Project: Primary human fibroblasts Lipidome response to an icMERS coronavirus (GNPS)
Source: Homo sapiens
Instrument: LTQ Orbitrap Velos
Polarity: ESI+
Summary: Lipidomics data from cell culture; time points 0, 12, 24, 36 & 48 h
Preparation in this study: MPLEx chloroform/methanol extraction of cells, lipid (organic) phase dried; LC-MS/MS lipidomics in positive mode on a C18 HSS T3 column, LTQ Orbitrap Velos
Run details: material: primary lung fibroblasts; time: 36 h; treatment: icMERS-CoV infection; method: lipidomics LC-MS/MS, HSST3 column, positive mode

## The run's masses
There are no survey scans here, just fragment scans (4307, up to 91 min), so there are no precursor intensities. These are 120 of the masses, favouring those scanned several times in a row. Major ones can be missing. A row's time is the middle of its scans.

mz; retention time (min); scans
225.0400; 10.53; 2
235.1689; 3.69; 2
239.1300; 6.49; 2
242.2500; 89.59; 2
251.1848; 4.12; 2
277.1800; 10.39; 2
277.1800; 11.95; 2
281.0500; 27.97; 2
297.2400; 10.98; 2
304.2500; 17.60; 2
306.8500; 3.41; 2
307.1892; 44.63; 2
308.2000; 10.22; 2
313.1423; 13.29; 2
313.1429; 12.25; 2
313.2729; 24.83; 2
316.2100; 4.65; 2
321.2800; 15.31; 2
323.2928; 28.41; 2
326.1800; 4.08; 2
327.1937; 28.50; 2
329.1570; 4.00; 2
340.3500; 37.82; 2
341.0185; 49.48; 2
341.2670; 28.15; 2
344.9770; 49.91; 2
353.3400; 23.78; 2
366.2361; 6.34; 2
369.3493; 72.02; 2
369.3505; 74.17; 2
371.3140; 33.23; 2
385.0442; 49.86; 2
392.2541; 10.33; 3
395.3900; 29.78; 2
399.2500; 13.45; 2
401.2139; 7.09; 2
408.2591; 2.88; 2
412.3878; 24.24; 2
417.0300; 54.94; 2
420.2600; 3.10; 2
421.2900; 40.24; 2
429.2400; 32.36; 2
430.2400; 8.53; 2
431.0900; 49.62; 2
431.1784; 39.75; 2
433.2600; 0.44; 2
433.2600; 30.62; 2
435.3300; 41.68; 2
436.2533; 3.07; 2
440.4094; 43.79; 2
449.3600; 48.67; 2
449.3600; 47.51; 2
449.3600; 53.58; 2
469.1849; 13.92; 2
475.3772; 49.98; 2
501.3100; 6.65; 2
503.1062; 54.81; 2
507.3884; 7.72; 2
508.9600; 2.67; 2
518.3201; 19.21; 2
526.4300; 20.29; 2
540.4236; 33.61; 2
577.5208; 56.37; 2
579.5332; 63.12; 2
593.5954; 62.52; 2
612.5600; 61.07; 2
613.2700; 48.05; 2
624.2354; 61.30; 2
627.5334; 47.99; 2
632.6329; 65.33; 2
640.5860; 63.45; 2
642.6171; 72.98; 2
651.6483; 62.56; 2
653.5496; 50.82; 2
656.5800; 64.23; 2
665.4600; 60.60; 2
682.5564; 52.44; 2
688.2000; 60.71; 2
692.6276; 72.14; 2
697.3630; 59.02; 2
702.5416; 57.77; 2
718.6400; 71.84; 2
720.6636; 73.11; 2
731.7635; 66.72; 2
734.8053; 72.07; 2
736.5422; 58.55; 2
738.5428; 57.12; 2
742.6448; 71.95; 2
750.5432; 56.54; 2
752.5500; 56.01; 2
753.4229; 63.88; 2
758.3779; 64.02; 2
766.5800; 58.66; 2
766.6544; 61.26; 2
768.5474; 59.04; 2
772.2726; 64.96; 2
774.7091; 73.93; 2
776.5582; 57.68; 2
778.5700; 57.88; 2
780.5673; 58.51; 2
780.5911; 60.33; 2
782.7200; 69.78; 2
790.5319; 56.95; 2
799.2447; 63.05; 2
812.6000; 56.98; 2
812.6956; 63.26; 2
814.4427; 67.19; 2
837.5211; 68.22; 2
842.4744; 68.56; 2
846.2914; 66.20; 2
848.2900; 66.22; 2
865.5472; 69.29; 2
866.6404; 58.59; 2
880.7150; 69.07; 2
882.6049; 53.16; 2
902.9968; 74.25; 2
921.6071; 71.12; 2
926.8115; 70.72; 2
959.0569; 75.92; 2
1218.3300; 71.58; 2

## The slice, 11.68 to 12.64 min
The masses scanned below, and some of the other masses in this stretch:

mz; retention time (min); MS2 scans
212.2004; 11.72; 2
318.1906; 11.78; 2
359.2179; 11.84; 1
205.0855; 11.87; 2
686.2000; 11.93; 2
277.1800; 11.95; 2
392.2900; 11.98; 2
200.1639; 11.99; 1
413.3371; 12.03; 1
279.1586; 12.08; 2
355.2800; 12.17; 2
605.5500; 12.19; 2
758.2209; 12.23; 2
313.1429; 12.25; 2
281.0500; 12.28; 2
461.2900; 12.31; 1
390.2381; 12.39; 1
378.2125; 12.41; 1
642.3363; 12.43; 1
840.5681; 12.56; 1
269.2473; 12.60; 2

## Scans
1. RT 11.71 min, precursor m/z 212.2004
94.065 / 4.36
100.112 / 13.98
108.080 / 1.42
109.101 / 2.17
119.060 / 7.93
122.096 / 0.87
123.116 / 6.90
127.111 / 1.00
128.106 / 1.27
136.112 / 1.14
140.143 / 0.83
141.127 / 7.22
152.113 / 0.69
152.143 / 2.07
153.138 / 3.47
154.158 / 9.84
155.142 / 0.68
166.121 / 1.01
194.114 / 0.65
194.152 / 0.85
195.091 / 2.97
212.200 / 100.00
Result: C13H26NO+; most likely C13H25NO as [M+H]+. No structure assigned.
Assigned peaks: 94.065 C6H8N+; 100.112 C6H14N+; 108.080 C7H10N+; 109.101 C8H13+; 123.116 C9H15+ (loss of C4H11NO); 127.111 C8H15O+ (loss of C5H11N); 128.106 C7H14NO+ (loss of C6H12); 140.143 C9H18N+ (loss of C4H8O); 141.127 C9H17O+ (loss of C4H9N); 152.143 C10H18N+ (loss of C3H8O); 154.158 C10H20N+ (loss of C3H6O); 212.200 C13H26NO+ (precursor)

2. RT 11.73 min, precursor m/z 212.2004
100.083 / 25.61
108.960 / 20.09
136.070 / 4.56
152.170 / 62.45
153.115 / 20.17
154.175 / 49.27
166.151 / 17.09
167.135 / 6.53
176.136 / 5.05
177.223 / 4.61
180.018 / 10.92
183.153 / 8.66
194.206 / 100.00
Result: Ion formula probably C13H26NO+. Much of the strong signal is not assigned to this ion.

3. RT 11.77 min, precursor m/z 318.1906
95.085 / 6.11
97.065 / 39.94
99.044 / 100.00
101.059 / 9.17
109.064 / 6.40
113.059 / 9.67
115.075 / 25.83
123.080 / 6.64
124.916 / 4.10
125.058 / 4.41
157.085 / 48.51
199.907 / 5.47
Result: C15H28NO6+; most likely C15H24O6 as [M+NH4]+. No structure assigned.
Assigned peaks: 95.085 C7H11+; 97.065 C6H9O+; 99.044 C5H7O2+; 101.059 C5H9O2+; 109.064 C7H9O+; 113.059 C6H9O2+; 115.075 C6H11O2+; 123.080 C8H11O+; 157.085 C8H13O3+

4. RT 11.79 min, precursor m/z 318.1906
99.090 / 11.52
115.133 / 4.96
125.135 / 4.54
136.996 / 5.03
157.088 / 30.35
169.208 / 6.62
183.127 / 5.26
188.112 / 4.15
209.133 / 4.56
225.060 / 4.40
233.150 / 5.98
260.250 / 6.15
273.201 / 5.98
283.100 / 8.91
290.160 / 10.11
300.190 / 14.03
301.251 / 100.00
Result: Composition C15H28NO6+; not identified further. This scan alone may not settle the call. Much of the strong signal is not assigned to this ion.

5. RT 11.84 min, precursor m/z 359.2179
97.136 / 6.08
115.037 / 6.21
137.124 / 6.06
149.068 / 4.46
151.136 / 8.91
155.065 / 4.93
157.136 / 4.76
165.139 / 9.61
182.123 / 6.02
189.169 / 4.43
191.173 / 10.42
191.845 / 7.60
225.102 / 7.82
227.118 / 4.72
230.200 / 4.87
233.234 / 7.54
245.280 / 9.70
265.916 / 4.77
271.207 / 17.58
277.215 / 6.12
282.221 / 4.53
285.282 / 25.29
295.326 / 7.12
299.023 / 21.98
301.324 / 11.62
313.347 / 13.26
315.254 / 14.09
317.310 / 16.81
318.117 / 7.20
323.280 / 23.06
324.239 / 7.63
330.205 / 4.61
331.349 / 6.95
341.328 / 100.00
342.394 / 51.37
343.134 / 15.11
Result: Ion formula probably C17H31N2O6+. This ion alone may not settle the call. Much of the strong signal is not assigned to this ion.

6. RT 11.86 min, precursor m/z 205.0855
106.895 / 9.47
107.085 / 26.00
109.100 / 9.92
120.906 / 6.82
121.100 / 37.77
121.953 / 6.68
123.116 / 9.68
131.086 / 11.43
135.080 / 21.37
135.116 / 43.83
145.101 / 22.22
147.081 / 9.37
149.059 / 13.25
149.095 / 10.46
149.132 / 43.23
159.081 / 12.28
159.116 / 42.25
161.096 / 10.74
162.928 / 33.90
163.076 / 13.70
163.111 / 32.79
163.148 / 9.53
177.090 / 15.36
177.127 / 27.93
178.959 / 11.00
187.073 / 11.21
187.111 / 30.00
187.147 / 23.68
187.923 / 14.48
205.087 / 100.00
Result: Ion formula probably C12H13O3+. This spectrum alone may not be enough to confirm it.

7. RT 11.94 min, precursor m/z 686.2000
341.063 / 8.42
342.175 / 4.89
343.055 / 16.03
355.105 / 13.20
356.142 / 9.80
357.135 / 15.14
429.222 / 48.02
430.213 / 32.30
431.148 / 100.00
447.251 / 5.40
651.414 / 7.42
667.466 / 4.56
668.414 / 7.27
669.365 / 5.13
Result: Reads as siloxane background ion. This scan alone may not settle the call.

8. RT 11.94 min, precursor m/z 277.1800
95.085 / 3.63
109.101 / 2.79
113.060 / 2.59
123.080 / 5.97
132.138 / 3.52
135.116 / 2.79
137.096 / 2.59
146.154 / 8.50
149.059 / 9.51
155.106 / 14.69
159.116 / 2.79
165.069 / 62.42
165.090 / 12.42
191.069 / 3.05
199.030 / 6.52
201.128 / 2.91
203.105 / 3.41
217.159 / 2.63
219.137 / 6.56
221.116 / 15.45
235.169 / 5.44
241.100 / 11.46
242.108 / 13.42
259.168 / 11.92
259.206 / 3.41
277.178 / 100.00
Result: Ion formula probably C17H25O3+.

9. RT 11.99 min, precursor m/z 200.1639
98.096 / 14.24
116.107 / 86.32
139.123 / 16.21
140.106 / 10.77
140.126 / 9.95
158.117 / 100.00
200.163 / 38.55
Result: C11H22NO2+; most likely C11H21NO2 as [M+H]+. No structure assigned.
Assigned peaks: 98.096 C6H12N+; 116.107 C6H14NO+ (loss of C5H8O); 140.106 C8H14NO+ (loss of C3H8O); 158.117 C8H16NO2+ (loss of C3H6); 200.163 C11H22NO2+ (precursor)

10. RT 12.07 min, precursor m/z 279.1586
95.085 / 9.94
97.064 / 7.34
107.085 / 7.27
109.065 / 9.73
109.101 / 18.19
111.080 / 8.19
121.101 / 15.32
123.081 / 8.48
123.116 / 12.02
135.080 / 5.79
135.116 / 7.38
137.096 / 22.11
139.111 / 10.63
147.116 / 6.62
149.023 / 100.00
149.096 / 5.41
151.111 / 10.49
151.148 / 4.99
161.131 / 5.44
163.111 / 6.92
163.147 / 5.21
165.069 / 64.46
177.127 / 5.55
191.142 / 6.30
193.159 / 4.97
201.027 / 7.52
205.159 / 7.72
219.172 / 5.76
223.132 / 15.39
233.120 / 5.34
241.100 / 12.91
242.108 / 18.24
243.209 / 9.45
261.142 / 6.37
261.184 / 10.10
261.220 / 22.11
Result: C16H23O4+; most likely C16H22O4 as [M+H]+. No structure assigned. Likely class: Benzene and substituted derivatives.
Structure candidates for C16H22O4 [M+H]+, most likely first: Dibutyl phthalate, CCCCOC(=O)c1ccccc1C(=O)OCCCC, p=0.20; Diisobutyl phthalate, CC(C)COC(=O)c1ccccc1C(=O)OCC(C)C, p=0.12; Octyl hydrogen phthalate, CCCCCCCCOC(=O)c1ccccc1C(=O)O, p=0.09; MEHP, CCCCC(CC)COC(=O)c1ccccc1C(=O)O, p=0.07; something else, p=0.52
Assigned peaks: 95.085 C7H11+; 97.064 C6H9O+; 107.085 C8H11+; 109.065 C7H9O+; 109.101 C8H13+; 111.080 C7H11O+; 121.101 C9H13+; 123.081 C8H11O+; 123.116 C9H15+; 135.080 C9H11O+; 135.116 C10H15+; 137.096 C9H13O+; 139.111 C9H15O+; 147.116 C11H15+; 149.023 C8H5O3+; 149.096 C10H13O+; 151.111 C10H15O+; 151.148 C11H19+; 161.131 C12H17+; 163.111 C11H15O+; 163.147 C12H19+; 165.069 C13H9+; 177.127 C12H17O+; 191.142 C13H19O+ (loss of C3H4O3); 193.159 C13H21O+ (loss of C3H2O3); 205.159 C14H21O+ (loss of C2H2O3); 223.132 C13H19O3+ (loss of C3H4O)

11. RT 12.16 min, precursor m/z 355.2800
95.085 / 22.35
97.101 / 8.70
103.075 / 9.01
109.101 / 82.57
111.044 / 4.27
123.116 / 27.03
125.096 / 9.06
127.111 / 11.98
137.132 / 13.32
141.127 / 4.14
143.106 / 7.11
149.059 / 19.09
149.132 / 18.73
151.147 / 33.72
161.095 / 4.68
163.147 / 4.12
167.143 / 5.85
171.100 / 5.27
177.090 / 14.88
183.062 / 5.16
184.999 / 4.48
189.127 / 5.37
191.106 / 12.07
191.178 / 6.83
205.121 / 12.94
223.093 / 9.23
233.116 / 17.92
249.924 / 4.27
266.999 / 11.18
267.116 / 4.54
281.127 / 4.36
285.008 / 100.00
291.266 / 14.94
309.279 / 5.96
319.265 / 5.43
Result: Fragments with one fitting formula: 149.132 C11H17+, 137.132 C10H17+, 123.116 C9H15+, 109.101 C8H13+, 97.101 C7H13+, 95.085 C7H11+.

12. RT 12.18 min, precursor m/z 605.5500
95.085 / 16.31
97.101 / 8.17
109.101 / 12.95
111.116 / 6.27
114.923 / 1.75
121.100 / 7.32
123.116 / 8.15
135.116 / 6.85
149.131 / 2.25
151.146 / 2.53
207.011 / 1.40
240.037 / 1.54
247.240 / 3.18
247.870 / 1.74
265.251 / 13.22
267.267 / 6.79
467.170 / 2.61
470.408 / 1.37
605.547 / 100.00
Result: C39H73O4+; most likely C39H74O5 as [M+H-H2O]+. No structure assigned.
Assigned peaks: 95.085 C7H11+; 97.101 C7H13+; 109.101 C8H13+; 111.116 C8H15+; 121.100 C9H13+; 123.116 C9H15+; 135.116 C10H15+; 149.131 C11H17+; 247.240 C18H31+; 265.251 C18H33O+; 267.267 C18H35O+; 605.547 C39H73O4+ (precursor)

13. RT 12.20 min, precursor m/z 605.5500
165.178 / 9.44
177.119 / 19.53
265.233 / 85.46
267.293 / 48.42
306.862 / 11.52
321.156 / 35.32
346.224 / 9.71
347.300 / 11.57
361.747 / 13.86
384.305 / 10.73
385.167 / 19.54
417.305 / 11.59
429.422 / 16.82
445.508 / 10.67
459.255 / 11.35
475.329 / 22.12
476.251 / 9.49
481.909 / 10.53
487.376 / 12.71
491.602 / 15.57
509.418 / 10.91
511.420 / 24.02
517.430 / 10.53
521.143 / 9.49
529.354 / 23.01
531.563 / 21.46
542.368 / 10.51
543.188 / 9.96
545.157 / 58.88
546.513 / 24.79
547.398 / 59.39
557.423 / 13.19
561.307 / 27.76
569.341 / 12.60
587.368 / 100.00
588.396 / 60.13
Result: Composition C39H73O4+; not identified further. This scan alone may not settle the call. Much of the strong signal is not assigned to this ion.

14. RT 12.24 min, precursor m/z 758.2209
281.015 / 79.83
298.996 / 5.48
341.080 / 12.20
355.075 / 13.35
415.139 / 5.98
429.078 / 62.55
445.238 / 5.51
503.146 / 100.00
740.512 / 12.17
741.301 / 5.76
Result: Reads as siloxane background ion. This scan alone may not settle the call.

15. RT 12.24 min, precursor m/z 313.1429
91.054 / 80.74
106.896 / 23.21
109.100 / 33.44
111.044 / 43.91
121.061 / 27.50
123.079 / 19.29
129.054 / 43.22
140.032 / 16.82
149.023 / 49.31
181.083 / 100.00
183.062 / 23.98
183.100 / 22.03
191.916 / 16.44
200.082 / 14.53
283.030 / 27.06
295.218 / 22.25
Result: Ion formula probably C19H21O4+.
Assigned peaks: 91.054 C7H7+; 109.100 C8H13+; 111.044 C6H7O2+; 123.079 C8H11O+; 129.054 C6H9O3+; 149.023 C8H5O3+; 183.100 C10H15O3+

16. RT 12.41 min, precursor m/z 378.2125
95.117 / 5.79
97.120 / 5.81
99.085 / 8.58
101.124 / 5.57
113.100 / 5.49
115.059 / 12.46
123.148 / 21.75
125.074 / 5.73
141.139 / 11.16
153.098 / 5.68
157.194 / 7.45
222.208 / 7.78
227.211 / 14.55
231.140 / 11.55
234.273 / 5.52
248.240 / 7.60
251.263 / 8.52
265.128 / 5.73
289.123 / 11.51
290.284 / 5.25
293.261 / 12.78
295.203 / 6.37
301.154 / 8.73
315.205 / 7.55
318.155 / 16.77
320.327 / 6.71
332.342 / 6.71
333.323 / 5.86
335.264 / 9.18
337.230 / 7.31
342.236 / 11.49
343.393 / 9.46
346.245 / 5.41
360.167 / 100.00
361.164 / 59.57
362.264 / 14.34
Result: Losses from the precursor: HCl to 342.236. Fragments with one fitting formula: 157.194 C11H25+, 141.139 C8H17N2+.

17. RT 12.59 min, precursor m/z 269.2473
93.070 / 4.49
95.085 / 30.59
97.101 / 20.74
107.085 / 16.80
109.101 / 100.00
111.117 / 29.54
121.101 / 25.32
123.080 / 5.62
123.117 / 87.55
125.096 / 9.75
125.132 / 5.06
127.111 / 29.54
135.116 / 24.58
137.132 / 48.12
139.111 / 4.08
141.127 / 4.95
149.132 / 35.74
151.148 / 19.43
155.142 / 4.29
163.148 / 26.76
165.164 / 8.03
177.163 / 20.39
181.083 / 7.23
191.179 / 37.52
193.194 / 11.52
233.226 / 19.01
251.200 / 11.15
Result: C17H33O2+; most likely C17H32O2 as [M+H]+. No structure assigned.
Assigned peaks: 93.070 C7H9+; 95.085 C7H11+; 97.101 C7H13+; 107.085 C8H11+; 109.101 C8H13+; 111.117 C8H15+; 121.101 C9H13+; 123.080 C8H11O+; 123.117 C9H15+; 125.096 C8H13O+; 125.132 C9H17+; 127.111 C8H15O+; 135.116 C10H15+; 137.132 C10H17+; 139.111 C9H15O+; 141.127 C9H17O+; 151.148 C11H19+; 155.142 C10H19O+; 165.164 C12H21+; 191.179 C14H23+; 193.194 C14H25+ (loss of C3H8O2); 233.226 C17H29+ (loss of 2 H2O)

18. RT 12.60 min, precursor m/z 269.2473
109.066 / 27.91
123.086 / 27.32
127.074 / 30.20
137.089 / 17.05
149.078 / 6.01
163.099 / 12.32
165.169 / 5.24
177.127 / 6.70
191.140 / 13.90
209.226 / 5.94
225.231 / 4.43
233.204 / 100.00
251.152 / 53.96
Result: Composition C17H33O2+; not identified further. This scan alone may not settle the call. Much of the strong signal is not assigned to this ion.

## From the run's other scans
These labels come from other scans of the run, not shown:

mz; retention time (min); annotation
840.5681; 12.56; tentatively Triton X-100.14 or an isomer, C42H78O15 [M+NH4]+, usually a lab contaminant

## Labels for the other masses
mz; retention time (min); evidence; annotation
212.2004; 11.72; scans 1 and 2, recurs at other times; probably C13H25NO [M+H]+ (perhaps background, or a peak's tail)
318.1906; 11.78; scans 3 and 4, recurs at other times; probably C15H24O6 [M+NH4]+ (perhaps background, or a peak's tail)
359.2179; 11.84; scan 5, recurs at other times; tentatively C17H31N2O6+ (the spectrum may be mixed) (perhaps background, or a peak's tail)
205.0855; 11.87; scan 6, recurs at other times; tentatively C12H13O3+ (perhaps background, or a peak's tail)
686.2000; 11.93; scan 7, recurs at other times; probably a siloxane background ion (perhaps background, or a peak's tail)
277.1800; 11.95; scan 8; tentatively C17H25O3+
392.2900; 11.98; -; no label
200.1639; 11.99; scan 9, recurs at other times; probably C11H21NO2 [M+H]+ (perhaps background, or a peak's tail)
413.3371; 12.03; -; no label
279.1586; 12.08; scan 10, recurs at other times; probably C16H22O4 [M+H]+ (perhaps background, or a peak's tail)
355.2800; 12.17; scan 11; no label
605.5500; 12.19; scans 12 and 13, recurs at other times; probably C39H74O5 [M+H-H2O]+ (perhaps background, or a peak's tail)
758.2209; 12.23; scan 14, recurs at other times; probably a siloxane background ion (perhaps background, or a peak's tail)
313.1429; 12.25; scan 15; tentatively C19H21O4+
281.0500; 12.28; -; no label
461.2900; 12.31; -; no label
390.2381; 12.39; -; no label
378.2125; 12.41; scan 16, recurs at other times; no label (perhaps background, or a peak's tail)
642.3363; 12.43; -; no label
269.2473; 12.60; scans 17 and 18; probably C17H32O2 [M+H]+